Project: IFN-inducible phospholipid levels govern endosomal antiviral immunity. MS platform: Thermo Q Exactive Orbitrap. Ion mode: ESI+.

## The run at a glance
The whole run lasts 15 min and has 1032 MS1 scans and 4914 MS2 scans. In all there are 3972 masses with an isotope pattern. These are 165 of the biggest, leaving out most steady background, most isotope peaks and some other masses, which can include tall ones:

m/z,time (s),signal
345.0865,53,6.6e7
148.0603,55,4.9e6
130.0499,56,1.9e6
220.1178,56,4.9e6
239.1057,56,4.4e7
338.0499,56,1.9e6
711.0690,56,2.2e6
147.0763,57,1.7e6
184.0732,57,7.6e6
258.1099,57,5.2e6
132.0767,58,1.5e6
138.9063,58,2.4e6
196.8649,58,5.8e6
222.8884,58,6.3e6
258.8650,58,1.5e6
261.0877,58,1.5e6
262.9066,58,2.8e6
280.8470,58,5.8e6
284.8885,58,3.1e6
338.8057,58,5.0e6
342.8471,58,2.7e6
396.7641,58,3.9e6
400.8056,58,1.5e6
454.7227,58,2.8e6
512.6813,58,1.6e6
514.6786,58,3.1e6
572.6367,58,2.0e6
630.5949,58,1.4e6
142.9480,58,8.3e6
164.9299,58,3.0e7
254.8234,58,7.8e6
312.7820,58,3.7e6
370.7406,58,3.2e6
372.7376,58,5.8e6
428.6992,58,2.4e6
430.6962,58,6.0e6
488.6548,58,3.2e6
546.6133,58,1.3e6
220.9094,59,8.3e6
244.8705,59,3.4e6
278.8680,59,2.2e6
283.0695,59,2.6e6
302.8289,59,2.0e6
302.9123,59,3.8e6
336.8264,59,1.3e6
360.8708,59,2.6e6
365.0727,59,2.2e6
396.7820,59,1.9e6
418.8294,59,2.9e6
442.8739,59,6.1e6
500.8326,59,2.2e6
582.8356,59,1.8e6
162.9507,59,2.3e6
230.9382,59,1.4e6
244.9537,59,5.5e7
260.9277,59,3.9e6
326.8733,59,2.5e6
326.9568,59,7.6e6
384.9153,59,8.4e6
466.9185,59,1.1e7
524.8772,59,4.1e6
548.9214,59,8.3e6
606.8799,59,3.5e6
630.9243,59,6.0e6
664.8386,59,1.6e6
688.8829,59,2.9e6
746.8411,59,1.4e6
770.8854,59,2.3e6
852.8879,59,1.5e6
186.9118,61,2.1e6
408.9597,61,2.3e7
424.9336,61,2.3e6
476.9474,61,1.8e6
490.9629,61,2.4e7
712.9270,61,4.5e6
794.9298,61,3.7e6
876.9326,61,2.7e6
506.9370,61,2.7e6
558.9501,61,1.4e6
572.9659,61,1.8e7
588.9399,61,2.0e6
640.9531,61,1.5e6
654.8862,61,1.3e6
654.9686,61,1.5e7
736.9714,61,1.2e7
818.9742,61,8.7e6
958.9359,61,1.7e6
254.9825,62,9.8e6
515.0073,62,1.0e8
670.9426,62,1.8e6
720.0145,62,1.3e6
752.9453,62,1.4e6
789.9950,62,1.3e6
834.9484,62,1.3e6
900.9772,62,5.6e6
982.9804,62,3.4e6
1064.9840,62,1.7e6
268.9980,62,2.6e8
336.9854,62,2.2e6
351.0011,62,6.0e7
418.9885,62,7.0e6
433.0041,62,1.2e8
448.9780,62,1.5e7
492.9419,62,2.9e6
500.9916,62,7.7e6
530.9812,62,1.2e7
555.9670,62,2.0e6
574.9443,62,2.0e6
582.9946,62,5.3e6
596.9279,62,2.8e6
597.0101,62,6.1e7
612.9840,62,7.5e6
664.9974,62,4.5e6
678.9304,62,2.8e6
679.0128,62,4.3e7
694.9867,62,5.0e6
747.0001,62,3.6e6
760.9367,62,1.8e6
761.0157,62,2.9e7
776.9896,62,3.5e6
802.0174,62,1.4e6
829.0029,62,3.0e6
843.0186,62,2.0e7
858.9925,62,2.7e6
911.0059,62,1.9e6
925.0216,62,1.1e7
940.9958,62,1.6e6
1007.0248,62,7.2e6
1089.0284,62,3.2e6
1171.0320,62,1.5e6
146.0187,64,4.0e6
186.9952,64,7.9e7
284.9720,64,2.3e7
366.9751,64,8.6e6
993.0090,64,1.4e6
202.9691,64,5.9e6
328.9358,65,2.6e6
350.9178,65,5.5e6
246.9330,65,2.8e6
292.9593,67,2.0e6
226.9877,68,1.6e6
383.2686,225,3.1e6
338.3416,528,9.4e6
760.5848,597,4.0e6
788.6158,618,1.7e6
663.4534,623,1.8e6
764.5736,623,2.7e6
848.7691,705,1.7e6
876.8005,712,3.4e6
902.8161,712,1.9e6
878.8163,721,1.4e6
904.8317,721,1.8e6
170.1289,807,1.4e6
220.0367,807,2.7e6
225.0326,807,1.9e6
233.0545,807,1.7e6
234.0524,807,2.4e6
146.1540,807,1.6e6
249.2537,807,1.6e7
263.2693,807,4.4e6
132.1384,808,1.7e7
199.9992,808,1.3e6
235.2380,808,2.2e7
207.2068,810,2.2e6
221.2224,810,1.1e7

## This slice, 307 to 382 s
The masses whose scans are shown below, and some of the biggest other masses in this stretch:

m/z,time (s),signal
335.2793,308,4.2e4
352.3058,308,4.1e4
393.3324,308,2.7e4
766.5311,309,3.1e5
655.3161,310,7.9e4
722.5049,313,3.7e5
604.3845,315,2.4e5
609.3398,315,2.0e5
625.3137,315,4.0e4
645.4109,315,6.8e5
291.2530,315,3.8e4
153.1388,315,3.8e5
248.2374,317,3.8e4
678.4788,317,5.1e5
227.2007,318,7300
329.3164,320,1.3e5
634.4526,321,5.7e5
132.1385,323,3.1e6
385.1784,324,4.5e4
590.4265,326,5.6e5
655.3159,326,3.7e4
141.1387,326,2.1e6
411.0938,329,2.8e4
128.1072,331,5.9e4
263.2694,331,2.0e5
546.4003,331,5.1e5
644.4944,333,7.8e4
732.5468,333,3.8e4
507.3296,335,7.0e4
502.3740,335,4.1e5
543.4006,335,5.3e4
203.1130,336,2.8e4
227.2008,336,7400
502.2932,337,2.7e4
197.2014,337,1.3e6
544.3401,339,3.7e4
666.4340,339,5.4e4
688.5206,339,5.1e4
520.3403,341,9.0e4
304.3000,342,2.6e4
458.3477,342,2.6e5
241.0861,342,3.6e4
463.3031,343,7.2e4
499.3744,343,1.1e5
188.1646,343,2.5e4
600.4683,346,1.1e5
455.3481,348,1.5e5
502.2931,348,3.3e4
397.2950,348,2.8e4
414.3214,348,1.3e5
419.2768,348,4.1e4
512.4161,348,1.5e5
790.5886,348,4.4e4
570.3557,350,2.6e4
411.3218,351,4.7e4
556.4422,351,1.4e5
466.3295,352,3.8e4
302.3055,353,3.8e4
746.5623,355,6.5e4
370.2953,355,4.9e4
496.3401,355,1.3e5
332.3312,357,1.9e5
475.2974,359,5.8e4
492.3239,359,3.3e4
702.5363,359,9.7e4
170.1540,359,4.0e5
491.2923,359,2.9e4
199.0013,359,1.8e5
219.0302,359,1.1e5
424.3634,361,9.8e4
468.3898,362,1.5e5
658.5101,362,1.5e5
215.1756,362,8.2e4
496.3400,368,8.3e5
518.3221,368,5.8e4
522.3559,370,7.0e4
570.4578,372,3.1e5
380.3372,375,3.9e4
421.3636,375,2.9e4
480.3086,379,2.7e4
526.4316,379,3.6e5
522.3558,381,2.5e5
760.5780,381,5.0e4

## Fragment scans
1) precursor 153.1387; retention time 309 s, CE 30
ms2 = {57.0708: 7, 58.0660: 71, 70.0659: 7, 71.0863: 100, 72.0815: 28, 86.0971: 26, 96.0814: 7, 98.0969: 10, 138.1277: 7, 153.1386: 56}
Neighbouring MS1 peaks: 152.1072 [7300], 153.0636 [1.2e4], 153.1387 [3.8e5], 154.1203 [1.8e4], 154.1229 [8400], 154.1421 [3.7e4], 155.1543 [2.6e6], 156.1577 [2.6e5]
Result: The ion is C9H17N2+.
Peaks:
  57.0708: C4H9+
  58.0660: C3H8N+
  70.0659: C4H8N+
  71.0863: C5H11+
  72.0815: C4H10N+
  86.0971: C5H12N+
  96.0814: C6H10N+
  98.0969: C6H12N+
  153.1386: C9H17N2+ precursor

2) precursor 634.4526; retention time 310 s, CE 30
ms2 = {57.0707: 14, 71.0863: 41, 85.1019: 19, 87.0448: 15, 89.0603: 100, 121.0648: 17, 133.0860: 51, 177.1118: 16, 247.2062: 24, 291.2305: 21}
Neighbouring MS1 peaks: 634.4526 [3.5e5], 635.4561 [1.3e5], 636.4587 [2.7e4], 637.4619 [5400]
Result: Level 2: Nonoxynol-9 | C33H60O10 | [M+NH4]+ | CCCCCCCCCc1ccc(OCCOCCOCCOCCOCCOCCOCCOCCOCCO)cc1. (Benzenoids / Phenol ethers).
Peaks:
  57.0707: C4H9+
  71.0863: C5H11+
  85.1019: C6H13+
  87.0448: C4H7O2+
  89.0603: C4H9O2+
  121.0648: C8H9O+
  133.0860: C6H13O3+
  177.1118: C8H17O4+
  247.2062: C17H27O+

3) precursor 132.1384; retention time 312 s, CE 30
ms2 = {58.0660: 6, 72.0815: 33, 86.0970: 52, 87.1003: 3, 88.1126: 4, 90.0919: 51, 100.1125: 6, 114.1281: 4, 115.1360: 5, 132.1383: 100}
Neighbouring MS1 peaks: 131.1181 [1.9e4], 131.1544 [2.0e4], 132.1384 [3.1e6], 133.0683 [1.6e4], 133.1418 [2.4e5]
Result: The ion is C7H18NO+. Class: Organonitrogen compounds.
Peaks:
  58.0660: C3H8N+
  72.0815: C4H10N+
  86.0970: C5H12N+
  88.1126: C5H14N+
  90.0919: C4H12NO+
  100.1125: C6H14N+
  114.1281: C7H16N+
  132.1383: C7H18NO+ precursor

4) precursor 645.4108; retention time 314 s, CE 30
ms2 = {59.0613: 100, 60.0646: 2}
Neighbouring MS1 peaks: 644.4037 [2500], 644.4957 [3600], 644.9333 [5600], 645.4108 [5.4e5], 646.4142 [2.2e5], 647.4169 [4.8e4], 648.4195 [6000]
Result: The ion is C36H57N2O8+. This ion alone may not settle the call.
Peaks:
  59.0613: C2H7N2+

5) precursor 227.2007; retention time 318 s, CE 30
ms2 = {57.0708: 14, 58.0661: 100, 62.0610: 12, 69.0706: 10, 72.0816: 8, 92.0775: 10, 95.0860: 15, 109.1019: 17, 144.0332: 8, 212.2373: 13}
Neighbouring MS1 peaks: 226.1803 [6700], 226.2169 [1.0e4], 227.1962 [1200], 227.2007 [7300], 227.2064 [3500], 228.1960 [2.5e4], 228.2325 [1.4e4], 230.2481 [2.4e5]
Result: Tentative composition C14H27O2+. Much of the strong signal is not assigned to this ion. The spectrum may be mixed.

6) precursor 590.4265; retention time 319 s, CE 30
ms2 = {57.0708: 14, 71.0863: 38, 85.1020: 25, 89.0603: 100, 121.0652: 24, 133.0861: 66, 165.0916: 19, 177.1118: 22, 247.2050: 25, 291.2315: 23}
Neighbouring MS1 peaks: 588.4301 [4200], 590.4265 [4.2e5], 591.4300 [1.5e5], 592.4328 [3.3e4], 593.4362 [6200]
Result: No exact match. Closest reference: Nonoxynol-9, CCCCCCCCCc1ccc(OCCOCCOCCOCCOCCOCCOCCOCCOCCO)cc1 ([M+NH4]+ 634.4525), shifted by -44.0262 (-C2H4O). That gives C31H56O9 ([M+NH4]+). The formula is firmer than the structure.
Peaks:
  57.0708: C4H9+
  71.0863: C5H11+
  85.1020: C6H13+
  121.0652: C8H9O+
  165.0916: C10H13O2+

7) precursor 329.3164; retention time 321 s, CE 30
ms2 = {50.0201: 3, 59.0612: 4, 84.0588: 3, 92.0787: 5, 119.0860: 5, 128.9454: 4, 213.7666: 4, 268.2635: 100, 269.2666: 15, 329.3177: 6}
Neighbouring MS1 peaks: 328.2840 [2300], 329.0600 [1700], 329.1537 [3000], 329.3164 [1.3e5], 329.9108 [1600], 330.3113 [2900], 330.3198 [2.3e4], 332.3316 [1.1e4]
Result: Ion C19H41N2O2+, likely [M+H]+ of C19H40N2O2; structure open.
Candidates for C19H40N2O2 [M+H]+, with the chance of each:
  N,N-dimethyl-3-(tetradecanoylamino)propan-1-amine oxide, CCCCCCCCCCCCCC(=O)NCCC[N+](C)(C)[O-]: 0.46
  not listed: 0.54
Peaks:
  119.0860: C9H11+
  268.2635: C17H34NO+
  329.3177: C19H41N2O2+ precursor

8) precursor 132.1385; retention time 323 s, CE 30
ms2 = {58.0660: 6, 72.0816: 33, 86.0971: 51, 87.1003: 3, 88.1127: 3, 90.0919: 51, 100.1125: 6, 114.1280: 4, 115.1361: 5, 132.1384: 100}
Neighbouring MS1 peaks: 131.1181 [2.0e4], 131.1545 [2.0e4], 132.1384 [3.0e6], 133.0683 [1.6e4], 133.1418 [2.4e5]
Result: Ion C7H18NO+, likely [M+H]+ of C7H17NO; structure open. Class: Organonitrogen compounds.
Candidates for C7H17NO [M+H]+, with the chance of each:
  N-methyl-N-propylpropan-1-amine oxide, CCC[N+](C)([O-])CCC (in silico): 0.13
  not listed: 0.87
Peaks:
  58.0660: C3H8N+
  72.0816: C4H10N+
  86.0971: C5H12N+
  88.1127: C5H14N+
  90.0919: C4H12NO+
  100.1125: C6H14N+
  114.1280: C7H16N+
  132.1384: C7H18NO+ precursor

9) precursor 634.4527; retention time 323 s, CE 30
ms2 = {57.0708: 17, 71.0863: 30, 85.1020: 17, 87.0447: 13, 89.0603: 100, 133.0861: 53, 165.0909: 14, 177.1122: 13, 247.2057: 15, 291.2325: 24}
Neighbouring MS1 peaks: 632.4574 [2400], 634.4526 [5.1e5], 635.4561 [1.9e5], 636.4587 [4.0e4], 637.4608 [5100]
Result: Tentatively Nonoxynol-9, CCCCCCCCCc1ccc(OCCOCCOCCOCCOCCOCCOCCOCCOCCO)cc1 (C33H60O10, [M+NH4]+).
Candidates for C33H60O10 [M+NH4]+, with the chance of each:
  Nonoxynol-9, CCCCCCCCCc1ccc(OCCOCCOCCOCCOCCOCCOCCOCCOCCO)cc1: 0.52
  CCCCCCC(C)(C)c1ccc(OCCOCCOCCOCCOCCOCCOCCOCCOCCO)cc1: 0.08
  CCC(C)CC(C)(CC)c1ccc(OCCOCCOCCOCCOCCOCCOCCOCCOCCO)cc1: 0.06
  CCC(C)CCC(CC)c1ccc(OCCOCCOCCOCCOCCOCCOCCOCCOCCO)cc1: 0.06
  not listed: 0.28
Peaks:
  57.0708: C4H9+
  71.0863: C5H11+
  85.1020: C6H13+
  87.0447: C4H7O2+
  89.0603: C4H9O2+
  133.0861: C6H13O3+
  165.0909: C10H13O2+
  177.1122: C8H17O4+
  247.2057: C17H27O+
  291.2325: C19H31O2+

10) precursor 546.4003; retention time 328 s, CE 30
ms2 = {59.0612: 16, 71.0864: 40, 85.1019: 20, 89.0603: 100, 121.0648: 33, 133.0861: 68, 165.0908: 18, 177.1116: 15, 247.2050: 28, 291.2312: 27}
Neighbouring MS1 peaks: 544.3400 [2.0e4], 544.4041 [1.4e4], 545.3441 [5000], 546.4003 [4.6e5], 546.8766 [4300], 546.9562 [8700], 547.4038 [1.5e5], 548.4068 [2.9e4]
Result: Ion C29H56NO8+, likely [M+NH4]+ of C29H52O8; structure open. Class: Phenol ethers.
Candidates for C29H52O8 [M+NH4]+, with the chance of each:
  CCCCCCCCCc1ccc(OCCOCCOCCOCCOCCOCCOCCO)cc1: 0.49
  CCCCCCC(C)(C)c1ccc(OCCOCCOCCOCCOCCOCCOCCO)cc1: 0.06
  CCC(C)CCC(CC)c1ccc(OCCOCCOCCOCCOCCOCCOCCO)cc1: 0.05
  CC(C)CCCCCCc1ccc(OCCOCCOCCOCCOCCOCCOCCO)cc1: 0.03
  not listed: 0.37
Peaks:
  71.0864: C5H11+
  85.1019: C6H13+
  121.0648: C8H9O+
  165.0908: C10H13O2+

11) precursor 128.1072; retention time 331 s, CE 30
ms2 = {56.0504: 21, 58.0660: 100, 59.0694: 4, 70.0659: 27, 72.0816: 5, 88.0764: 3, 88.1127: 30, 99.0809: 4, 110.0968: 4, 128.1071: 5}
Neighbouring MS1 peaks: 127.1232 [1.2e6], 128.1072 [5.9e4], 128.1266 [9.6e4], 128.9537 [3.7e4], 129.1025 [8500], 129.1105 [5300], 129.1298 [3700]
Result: Ion C7H14NO+, likely [M+H]+ of C7H13NO; structure open. The spectrum may be mixed.
Peaks:
  56.0504: C3H6N+
  58.0660: C3H8N+
  70.0659: C4H8N+
  72.0816: C4H10N+
  99.0809: C6H11O+
  128.1071: C7H14NO+ precursor

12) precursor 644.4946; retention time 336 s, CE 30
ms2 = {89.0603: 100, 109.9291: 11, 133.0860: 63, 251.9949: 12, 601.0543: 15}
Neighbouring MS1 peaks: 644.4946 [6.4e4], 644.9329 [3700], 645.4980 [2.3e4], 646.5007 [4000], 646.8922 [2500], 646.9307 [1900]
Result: Ion C32H70NO11+, likely [M+NH4]+ of C32H66O11; structure open.
Candidates for C32H66O11 [M+NH4]+, with the chance of each:
  CCCCCCCCCCCCOCCOCCOCCOCCOCCOCCOCCOCCOCCOCCO: 0.20
  not listed: 0.80
Peaks:
  89.0603: C4H9O2+
  133.0860: C6H13O3+

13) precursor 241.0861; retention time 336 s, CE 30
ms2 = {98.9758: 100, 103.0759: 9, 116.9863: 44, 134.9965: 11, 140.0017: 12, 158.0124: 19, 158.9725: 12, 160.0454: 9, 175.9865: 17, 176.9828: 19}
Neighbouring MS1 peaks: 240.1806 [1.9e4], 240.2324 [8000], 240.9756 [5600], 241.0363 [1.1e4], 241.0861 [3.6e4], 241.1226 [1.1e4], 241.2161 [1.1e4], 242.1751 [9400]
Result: Small ions: 103.0759 C5H11O2+. No confident formula. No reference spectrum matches. The spectrum may be mixed.

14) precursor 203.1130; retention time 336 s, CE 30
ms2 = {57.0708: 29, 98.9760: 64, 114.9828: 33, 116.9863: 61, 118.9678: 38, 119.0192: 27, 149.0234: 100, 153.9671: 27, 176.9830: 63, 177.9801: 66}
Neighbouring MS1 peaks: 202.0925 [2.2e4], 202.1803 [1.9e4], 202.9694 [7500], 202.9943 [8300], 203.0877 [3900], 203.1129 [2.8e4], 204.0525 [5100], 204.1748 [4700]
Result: No confident formula. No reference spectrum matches. The spectrum may be mixed.

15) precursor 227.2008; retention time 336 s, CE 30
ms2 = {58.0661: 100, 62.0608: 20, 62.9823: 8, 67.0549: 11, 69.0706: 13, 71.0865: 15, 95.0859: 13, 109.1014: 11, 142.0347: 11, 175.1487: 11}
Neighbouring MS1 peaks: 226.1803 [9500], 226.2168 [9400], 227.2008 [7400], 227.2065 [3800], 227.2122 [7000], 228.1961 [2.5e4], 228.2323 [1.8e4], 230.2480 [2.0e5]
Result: Tentative composition C14H27O2+. Much of the strong signal is not assigned to this ion. The spectrum may be mixed.

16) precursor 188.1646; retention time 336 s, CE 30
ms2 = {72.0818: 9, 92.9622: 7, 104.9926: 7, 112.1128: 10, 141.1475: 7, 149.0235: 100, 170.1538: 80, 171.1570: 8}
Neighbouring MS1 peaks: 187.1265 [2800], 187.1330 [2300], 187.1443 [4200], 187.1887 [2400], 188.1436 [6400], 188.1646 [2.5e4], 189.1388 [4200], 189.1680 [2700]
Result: The ion is C10H22NO2+.

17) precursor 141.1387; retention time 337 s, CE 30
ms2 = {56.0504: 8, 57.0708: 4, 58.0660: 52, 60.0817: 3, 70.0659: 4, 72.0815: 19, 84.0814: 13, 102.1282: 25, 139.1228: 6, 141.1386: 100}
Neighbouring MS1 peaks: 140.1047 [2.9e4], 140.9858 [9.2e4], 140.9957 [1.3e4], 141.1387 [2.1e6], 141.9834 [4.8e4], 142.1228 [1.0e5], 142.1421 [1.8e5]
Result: Ion C8H17N2+, likely [M+H]+ of C8H16N2; structure open.
Peaks:
  56.0504: C3H6N+
  57.0708: C4H9+
  58.0660: C3H8N+
  60.0817: C3H10N+
  70.0659: C4H8N+
  72.0815: C4H10N+
  84.0814: C5H10N+
  102.1282: C6H16N+
  141.1386: C8H17N2+ precursor

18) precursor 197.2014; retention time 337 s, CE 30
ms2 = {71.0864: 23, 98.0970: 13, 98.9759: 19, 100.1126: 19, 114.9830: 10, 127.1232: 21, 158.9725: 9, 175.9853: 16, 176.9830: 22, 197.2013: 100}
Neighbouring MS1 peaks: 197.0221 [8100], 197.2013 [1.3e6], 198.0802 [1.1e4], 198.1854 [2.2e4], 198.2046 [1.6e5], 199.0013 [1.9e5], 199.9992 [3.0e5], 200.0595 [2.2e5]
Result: Tentative composition C12H25N2+. This spectrum alone may not be enough to confirm it.

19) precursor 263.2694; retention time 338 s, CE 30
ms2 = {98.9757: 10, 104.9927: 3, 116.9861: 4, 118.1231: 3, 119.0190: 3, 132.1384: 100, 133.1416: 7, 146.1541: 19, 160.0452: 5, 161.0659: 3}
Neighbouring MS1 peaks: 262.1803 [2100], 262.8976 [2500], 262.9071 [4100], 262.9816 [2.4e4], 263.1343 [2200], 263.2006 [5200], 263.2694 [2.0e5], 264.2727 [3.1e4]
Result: Ion C14H35N2O2+, likely [2M+H]+ of C7H17NO; structure open. Class: Organonitrogen compounds. This ion alone may not settle the call.
Peaks:
  132.1384: C7H18NO+
  146.1541: C8H20NO+

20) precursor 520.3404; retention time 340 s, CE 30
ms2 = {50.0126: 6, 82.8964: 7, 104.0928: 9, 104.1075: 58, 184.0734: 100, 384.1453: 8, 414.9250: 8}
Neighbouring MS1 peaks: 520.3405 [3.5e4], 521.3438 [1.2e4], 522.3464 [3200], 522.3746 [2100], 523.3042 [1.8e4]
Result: Level 3: LPC 18:2 | C26H50NO7P | [M+H]+.
Peaks:
  104.1075: C5H14NO+
  184.0734: C5H15NO4P+

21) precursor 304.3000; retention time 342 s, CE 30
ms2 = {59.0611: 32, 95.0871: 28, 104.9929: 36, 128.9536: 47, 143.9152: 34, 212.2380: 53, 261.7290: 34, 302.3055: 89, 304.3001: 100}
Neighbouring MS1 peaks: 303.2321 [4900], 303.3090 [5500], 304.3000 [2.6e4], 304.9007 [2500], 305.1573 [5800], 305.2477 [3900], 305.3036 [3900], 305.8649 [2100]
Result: Tentative composition C21H38N+. Much of the strong signal is not assigned to this ion.

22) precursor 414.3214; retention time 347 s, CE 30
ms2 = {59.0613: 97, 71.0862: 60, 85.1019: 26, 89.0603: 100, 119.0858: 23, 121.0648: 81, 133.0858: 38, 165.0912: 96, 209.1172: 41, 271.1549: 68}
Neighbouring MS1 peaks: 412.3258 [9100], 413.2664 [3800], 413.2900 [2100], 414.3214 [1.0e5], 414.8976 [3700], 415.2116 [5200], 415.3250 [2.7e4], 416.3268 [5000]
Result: Ion C23H44NO5+, likely [M+NH4]+ of C23H40O5; structure open.
Peaks:
  71.0862: C5H11+
  85.1019: C6H13+
  119.0858: C9H11+
  121.0648: C8H9O+
  165.0912: C10H13O2+
  209.1172: C12H17O3+
  271.1549: C14H23O5+

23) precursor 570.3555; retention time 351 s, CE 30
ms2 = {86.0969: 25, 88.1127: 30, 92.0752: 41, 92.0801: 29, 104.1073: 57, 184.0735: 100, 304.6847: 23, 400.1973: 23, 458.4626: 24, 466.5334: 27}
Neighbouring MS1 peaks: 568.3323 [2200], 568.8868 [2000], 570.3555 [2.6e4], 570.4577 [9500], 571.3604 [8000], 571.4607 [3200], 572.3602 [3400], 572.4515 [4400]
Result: lysophosphatidylcholine; LPC 22:5; C30H52NO7P; [M+H]+.
Peaks:
  86.0969: C5H12N+
  88.1127: C5H14N+
  104.1073: C5H14NO+
  184.0735: C5H15NO4P+

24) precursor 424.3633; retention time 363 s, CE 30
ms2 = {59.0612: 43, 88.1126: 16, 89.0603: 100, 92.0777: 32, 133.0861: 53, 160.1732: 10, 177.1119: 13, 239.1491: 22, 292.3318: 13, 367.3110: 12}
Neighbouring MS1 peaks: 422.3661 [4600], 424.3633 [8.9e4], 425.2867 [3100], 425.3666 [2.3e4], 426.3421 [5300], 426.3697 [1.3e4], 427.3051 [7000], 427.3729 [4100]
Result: Tentatively Laureth-5, CCCCCCCCCCCCOCCOCCOCCOCCOCCO or a related isomer (C22H46O6, [M+NH4]+). Class: Organooxygen compounds.
Peaks:
  239.1491: C10H23O6+

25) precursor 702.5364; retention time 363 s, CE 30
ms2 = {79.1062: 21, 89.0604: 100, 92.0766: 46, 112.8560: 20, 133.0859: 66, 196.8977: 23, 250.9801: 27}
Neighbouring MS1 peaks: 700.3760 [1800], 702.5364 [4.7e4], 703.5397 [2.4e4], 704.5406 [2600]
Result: Ion C35H76NO12+, likely [M+NH4]+ of C35H72O12; structure open.
Candidates for C35H72O12 [M+NH4]+, with the chance of each:
  CCCCCCCCCCCCCOCCOCCOCCOCCOCCOCCOCCOCCOCCOCCOCCO: 0.20
  CCCCCCCOCCOCCOCCOCCOCCOCCOCCOCCOCCOCCOCCOCCCCCC: 0.04
  not listed: 0.76
Peaks:
  89.0604: C4H9O2+
  133.0859: C6H13O3+

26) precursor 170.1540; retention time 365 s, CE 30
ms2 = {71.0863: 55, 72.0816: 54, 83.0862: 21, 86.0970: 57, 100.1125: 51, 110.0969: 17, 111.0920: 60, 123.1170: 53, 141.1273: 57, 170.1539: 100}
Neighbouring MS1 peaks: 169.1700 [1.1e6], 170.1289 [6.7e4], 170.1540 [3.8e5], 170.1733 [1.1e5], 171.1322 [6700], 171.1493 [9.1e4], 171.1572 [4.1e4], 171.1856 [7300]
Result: Ion C10H20NO+, likely [M+H]+ of C10H19NO; structure open.
Peaks:
  71.0863: C5H11+
  72.0816: C4H10N+
  83.0862: C6H11+
  86.0970: C5H12N+
  100.1125: C6H14N+
  110.0969: C7H12N+
  123.1170: C9H15+
  141.1273: C9H17O+
  170.1539: C10H20NO+ precursor

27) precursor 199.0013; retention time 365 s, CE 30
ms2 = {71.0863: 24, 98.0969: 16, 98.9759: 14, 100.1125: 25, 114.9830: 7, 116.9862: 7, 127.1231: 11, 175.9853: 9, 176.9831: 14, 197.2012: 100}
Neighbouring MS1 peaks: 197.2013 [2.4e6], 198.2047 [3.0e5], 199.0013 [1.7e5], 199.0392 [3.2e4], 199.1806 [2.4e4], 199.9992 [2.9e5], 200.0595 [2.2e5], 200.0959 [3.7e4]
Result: No confident formula. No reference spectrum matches. The spectrum may be mixed.

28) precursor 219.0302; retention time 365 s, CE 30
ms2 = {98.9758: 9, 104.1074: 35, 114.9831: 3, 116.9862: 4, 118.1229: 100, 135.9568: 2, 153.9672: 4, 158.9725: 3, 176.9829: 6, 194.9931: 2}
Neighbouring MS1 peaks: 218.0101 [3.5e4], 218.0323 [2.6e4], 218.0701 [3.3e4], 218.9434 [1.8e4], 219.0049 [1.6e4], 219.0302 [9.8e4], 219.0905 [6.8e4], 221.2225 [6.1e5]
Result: No confident formula. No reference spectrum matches. The spectrum may be mixed.

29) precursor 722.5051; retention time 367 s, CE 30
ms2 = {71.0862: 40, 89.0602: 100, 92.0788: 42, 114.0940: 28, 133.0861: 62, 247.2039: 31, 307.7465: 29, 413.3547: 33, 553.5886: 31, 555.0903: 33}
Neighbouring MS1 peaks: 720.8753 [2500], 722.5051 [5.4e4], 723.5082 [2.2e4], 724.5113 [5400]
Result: Tentative composition C37H72NO12+.

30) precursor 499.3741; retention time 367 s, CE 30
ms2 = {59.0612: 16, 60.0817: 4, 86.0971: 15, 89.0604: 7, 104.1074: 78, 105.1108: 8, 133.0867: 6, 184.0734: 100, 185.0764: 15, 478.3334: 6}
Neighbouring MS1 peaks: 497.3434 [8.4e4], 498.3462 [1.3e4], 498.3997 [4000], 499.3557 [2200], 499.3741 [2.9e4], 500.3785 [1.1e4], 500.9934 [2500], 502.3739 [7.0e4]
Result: Small ions: 133.0867 C6H13O3+, 104.1074 C5H14NO+, 89.0604 C4H9O2+, 86.0971 C5H12N+. No confident formula. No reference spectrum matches.

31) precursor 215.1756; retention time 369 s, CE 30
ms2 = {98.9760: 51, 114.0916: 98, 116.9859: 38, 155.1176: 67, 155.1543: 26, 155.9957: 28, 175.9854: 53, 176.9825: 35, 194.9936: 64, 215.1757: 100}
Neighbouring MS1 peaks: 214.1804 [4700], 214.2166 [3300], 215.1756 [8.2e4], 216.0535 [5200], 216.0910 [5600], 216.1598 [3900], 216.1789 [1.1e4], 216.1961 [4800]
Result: Tentative composition C11H23N2O2+. This spectrum alone may not be enough to confirm it. Much of the strong signal is not assigned to this ion.

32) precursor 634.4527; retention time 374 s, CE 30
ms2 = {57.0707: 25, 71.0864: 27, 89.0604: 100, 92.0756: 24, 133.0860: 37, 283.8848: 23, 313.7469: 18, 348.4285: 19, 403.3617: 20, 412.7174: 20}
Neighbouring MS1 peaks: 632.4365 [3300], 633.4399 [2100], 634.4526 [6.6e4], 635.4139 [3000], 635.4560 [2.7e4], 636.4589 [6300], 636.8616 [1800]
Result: Tentatively Nonoxynol-9, CCCCCCCCCc1ccc(OCCOCCOCCOCCOCCOCCOCCOCCOCCO)cc1 (C33H60O10, [M+NH4]+).
Candidates for C33H60O10 [M+NH4]+, with the chance of each:
  Nonoxynol-9, CCCCCCCCCc1ccc(OCCOCCOCCOCCOCCOCCOCCOCCOCCO)cc1: 0.66
  not listed: 0.34
Peaks:
  57.0707: C4H9+
  71.0864: C5H11+
  89.0604: C4H9O2+
  133.0860: C6H13O3+

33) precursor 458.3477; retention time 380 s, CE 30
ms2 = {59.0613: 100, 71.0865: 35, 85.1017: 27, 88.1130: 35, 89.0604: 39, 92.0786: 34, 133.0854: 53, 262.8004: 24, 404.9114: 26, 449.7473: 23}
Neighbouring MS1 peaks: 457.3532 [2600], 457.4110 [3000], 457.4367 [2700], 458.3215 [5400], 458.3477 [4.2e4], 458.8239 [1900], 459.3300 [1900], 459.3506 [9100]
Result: Tentative composition C25H48NO6+. Much of the strong signal is not assigned to this ion.

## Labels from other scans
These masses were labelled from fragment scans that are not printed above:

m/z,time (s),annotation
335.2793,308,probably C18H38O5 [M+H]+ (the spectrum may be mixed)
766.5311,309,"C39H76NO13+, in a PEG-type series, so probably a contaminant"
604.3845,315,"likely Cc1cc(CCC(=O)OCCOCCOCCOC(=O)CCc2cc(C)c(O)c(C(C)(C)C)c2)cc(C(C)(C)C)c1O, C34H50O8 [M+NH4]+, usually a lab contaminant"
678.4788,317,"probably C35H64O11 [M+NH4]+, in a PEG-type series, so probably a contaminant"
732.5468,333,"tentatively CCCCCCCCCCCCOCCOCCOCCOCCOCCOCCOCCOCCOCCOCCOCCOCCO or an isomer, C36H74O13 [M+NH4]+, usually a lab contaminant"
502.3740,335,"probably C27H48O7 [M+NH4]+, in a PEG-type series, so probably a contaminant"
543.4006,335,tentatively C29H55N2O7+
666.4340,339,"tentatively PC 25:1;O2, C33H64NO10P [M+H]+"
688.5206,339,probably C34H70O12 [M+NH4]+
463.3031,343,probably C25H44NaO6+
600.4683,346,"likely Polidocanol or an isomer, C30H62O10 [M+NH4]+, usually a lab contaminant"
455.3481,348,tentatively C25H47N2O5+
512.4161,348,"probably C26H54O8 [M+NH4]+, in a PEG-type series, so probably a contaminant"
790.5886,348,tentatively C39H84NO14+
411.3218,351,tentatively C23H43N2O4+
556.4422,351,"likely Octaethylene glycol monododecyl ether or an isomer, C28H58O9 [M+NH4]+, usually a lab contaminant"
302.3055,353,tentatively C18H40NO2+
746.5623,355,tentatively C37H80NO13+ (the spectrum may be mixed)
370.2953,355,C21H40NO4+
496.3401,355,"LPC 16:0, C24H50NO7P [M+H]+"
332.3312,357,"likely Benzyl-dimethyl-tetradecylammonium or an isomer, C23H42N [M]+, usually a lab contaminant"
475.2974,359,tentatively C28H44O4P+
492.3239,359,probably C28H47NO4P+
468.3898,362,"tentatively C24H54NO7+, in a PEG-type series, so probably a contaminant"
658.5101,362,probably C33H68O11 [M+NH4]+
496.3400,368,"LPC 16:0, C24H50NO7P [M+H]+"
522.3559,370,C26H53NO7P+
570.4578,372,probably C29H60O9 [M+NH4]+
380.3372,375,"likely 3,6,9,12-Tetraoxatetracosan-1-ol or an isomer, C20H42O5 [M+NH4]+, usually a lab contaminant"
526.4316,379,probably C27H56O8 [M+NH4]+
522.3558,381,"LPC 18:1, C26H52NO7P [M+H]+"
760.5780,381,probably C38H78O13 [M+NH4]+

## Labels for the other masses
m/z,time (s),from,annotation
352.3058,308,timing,probably [M+NH4]+ of the molecule that gives 335.2793 (C18H38O5)
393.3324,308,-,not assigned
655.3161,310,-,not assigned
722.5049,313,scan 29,"tentatively C37H72NO12+, in a PEG-type series, so probably a contaminant"
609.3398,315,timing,"probably [M+Na]+ of the molecule that gives 604.3845 (C34H50O8), usually a lab contaminant"
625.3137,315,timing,"probably [M+K]+ of the molecule that gives 604.3845 (C34H50O8), usually a lab contaminant"
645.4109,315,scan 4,probably C36H57N2O8+
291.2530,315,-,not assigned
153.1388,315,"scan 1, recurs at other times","C9H17N2+ (perhaps background, or a peak's tail)"
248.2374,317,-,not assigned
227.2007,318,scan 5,tentatively C14H27O2+ (the spectrum may be mixed)
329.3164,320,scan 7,probably C19H40N2O2 [M+H]+
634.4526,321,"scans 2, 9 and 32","putatively Nonoxynol-9, C33H60O10 [M+NH4]+, usually a lab contaminant"
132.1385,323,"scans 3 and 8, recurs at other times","probably C7H17NO [M+H]+ (perhaps background, or a peak's tail)"
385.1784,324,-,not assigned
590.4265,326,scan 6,"probably C31H56O9 [M+NH4]+, in a PEG-type series, so probably a contaminant"
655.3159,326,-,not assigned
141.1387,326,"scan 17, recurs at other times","probably C8H16N2 [M+H]+ (perhaps background, or a peak's tail)"
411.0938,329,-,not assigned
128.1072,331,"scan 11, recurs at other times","probably C7H13NO [M+H]+ (the spectrum may be mixed) (perhaps background, or a peak's tail)"
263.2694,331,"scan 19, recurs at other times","probably C7H17NO [2M+H]+ (perhaps background, or a peak's tail)"
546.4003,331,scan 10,"probably C29H52O8 [M+NH4]+, in a PEG-type series, so probably a contaminant"
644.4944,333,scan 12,probably C32H66O11 [M+NH4]+
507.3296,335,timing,"probably [M+Na]+ of the molecule that gives 502.3740 (C27H48O7), in a PEG-type series, so probably a contaminant"
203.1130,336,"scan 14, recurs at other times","not assigned (perhaps background, or a peak's tail)"
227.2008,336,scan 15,tentatively C14H27O2+ (the spectrum may be mixed)
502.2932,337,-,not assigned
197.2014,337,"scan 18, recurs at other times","tentatively C12H25N2+ (perhaps background, or a peak's tail)"
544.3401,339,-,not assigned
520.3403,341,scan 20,"LPC 18:2, C26H50NO7P [M+H]+"
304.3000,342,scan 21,tentatively C21H38N+ (the spectrum may be mixed)
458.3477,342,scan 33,"tentatively C25H48NO6+ (the spectrum may be mixed), in a PEG-type series, so probably a contaminant"
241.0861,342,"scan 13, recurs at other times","not assigned (perhaps background, or a peak's tail)"
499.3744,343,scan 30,not assigned
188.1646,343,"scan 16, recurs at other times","probably C10H22NO2+ (perhaps background, or a peak's tail)"
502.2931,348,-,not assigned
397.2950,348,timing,"probably [M+H]+ of the molecule that gives 414.3214 (C23H40O5), in a PEG-type series, so probably a contaminant"
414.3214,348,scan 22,"probably C23H40O5 [M+NH4]+, in a PEG-type series, so probably a contaminant"
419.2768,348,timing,"probably [M+Na]+ of the molecule that gives 414.3214 (C23H40O5), in a PEG-type series, so probably a contaminant"
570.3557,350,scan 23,"LPC 22:5, C30H52NO7P [M+H]+"
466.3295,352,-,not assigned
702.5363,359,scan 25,probably C35H72O12 [M+NH4]+
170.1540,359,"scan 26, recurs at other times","probably C10H19NO [M+H]+ (perhaps background, or a peak's tail)"
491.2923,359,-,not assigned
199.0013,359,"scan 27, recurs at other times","not assigned (perhaps background, or a peak's tail)"
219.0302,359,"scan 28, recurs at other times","not assigned (perhaps background, or a peak's tail)"
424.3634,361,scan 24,"tentatively Laureth-5 or an isomer, C22H46O6 [M+NH4]+, usually a lab contaminant"
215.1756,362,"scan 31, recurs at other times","tentatively C11H23N2O2+ (the spectrum may be mixed) (perhaps background, or a peak's tail)"
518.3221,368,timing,probably [M+Na]+ of the molecule that gives 496.3400 (LPC 16:0)
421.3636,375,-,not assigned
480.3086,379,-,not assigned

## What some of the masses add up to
- At 308 s, 2 masses probably come from one molecule, C18H38O5: 335.2793 [M+H]+ and 352.3058 [M+NH4]+.
- At 315 s, 3 masses probably come from one molecule, likely Cc1cc(CCC(=O)OCCOCCOCCOC(=O)CCc2cc(C)c(O)c(C(C)(C)C)c2)cc(C(C)(C)C)c1O (C34H50O8), usually a lab contaminant: 604.3845 [M+NH4]+, 609.3398 [M+Na]+ and 625.3137 [M+K]+.
- At 335 s, 2 masses probably come from one molecule, C27H48O7, in a PEG-type series, so probably a contaminant: 502.3740 [M+NH4]+ and 507.3296 [M+Na]+.
- At 348 s, 3 masses probably come from one molecule, C23H40O5, in a PEG-type series, so probably a contaminant: 414.3214 [M+NH4]+, 397.2950 [M+H]+ and 419.2768 [M+Na]+.
- At 368 s, 2 masses probably come from one molecule, LPC 16:0 (C24H50NO7P): 496.3400 [M+H]+ and 518.3221 [M+Na]+.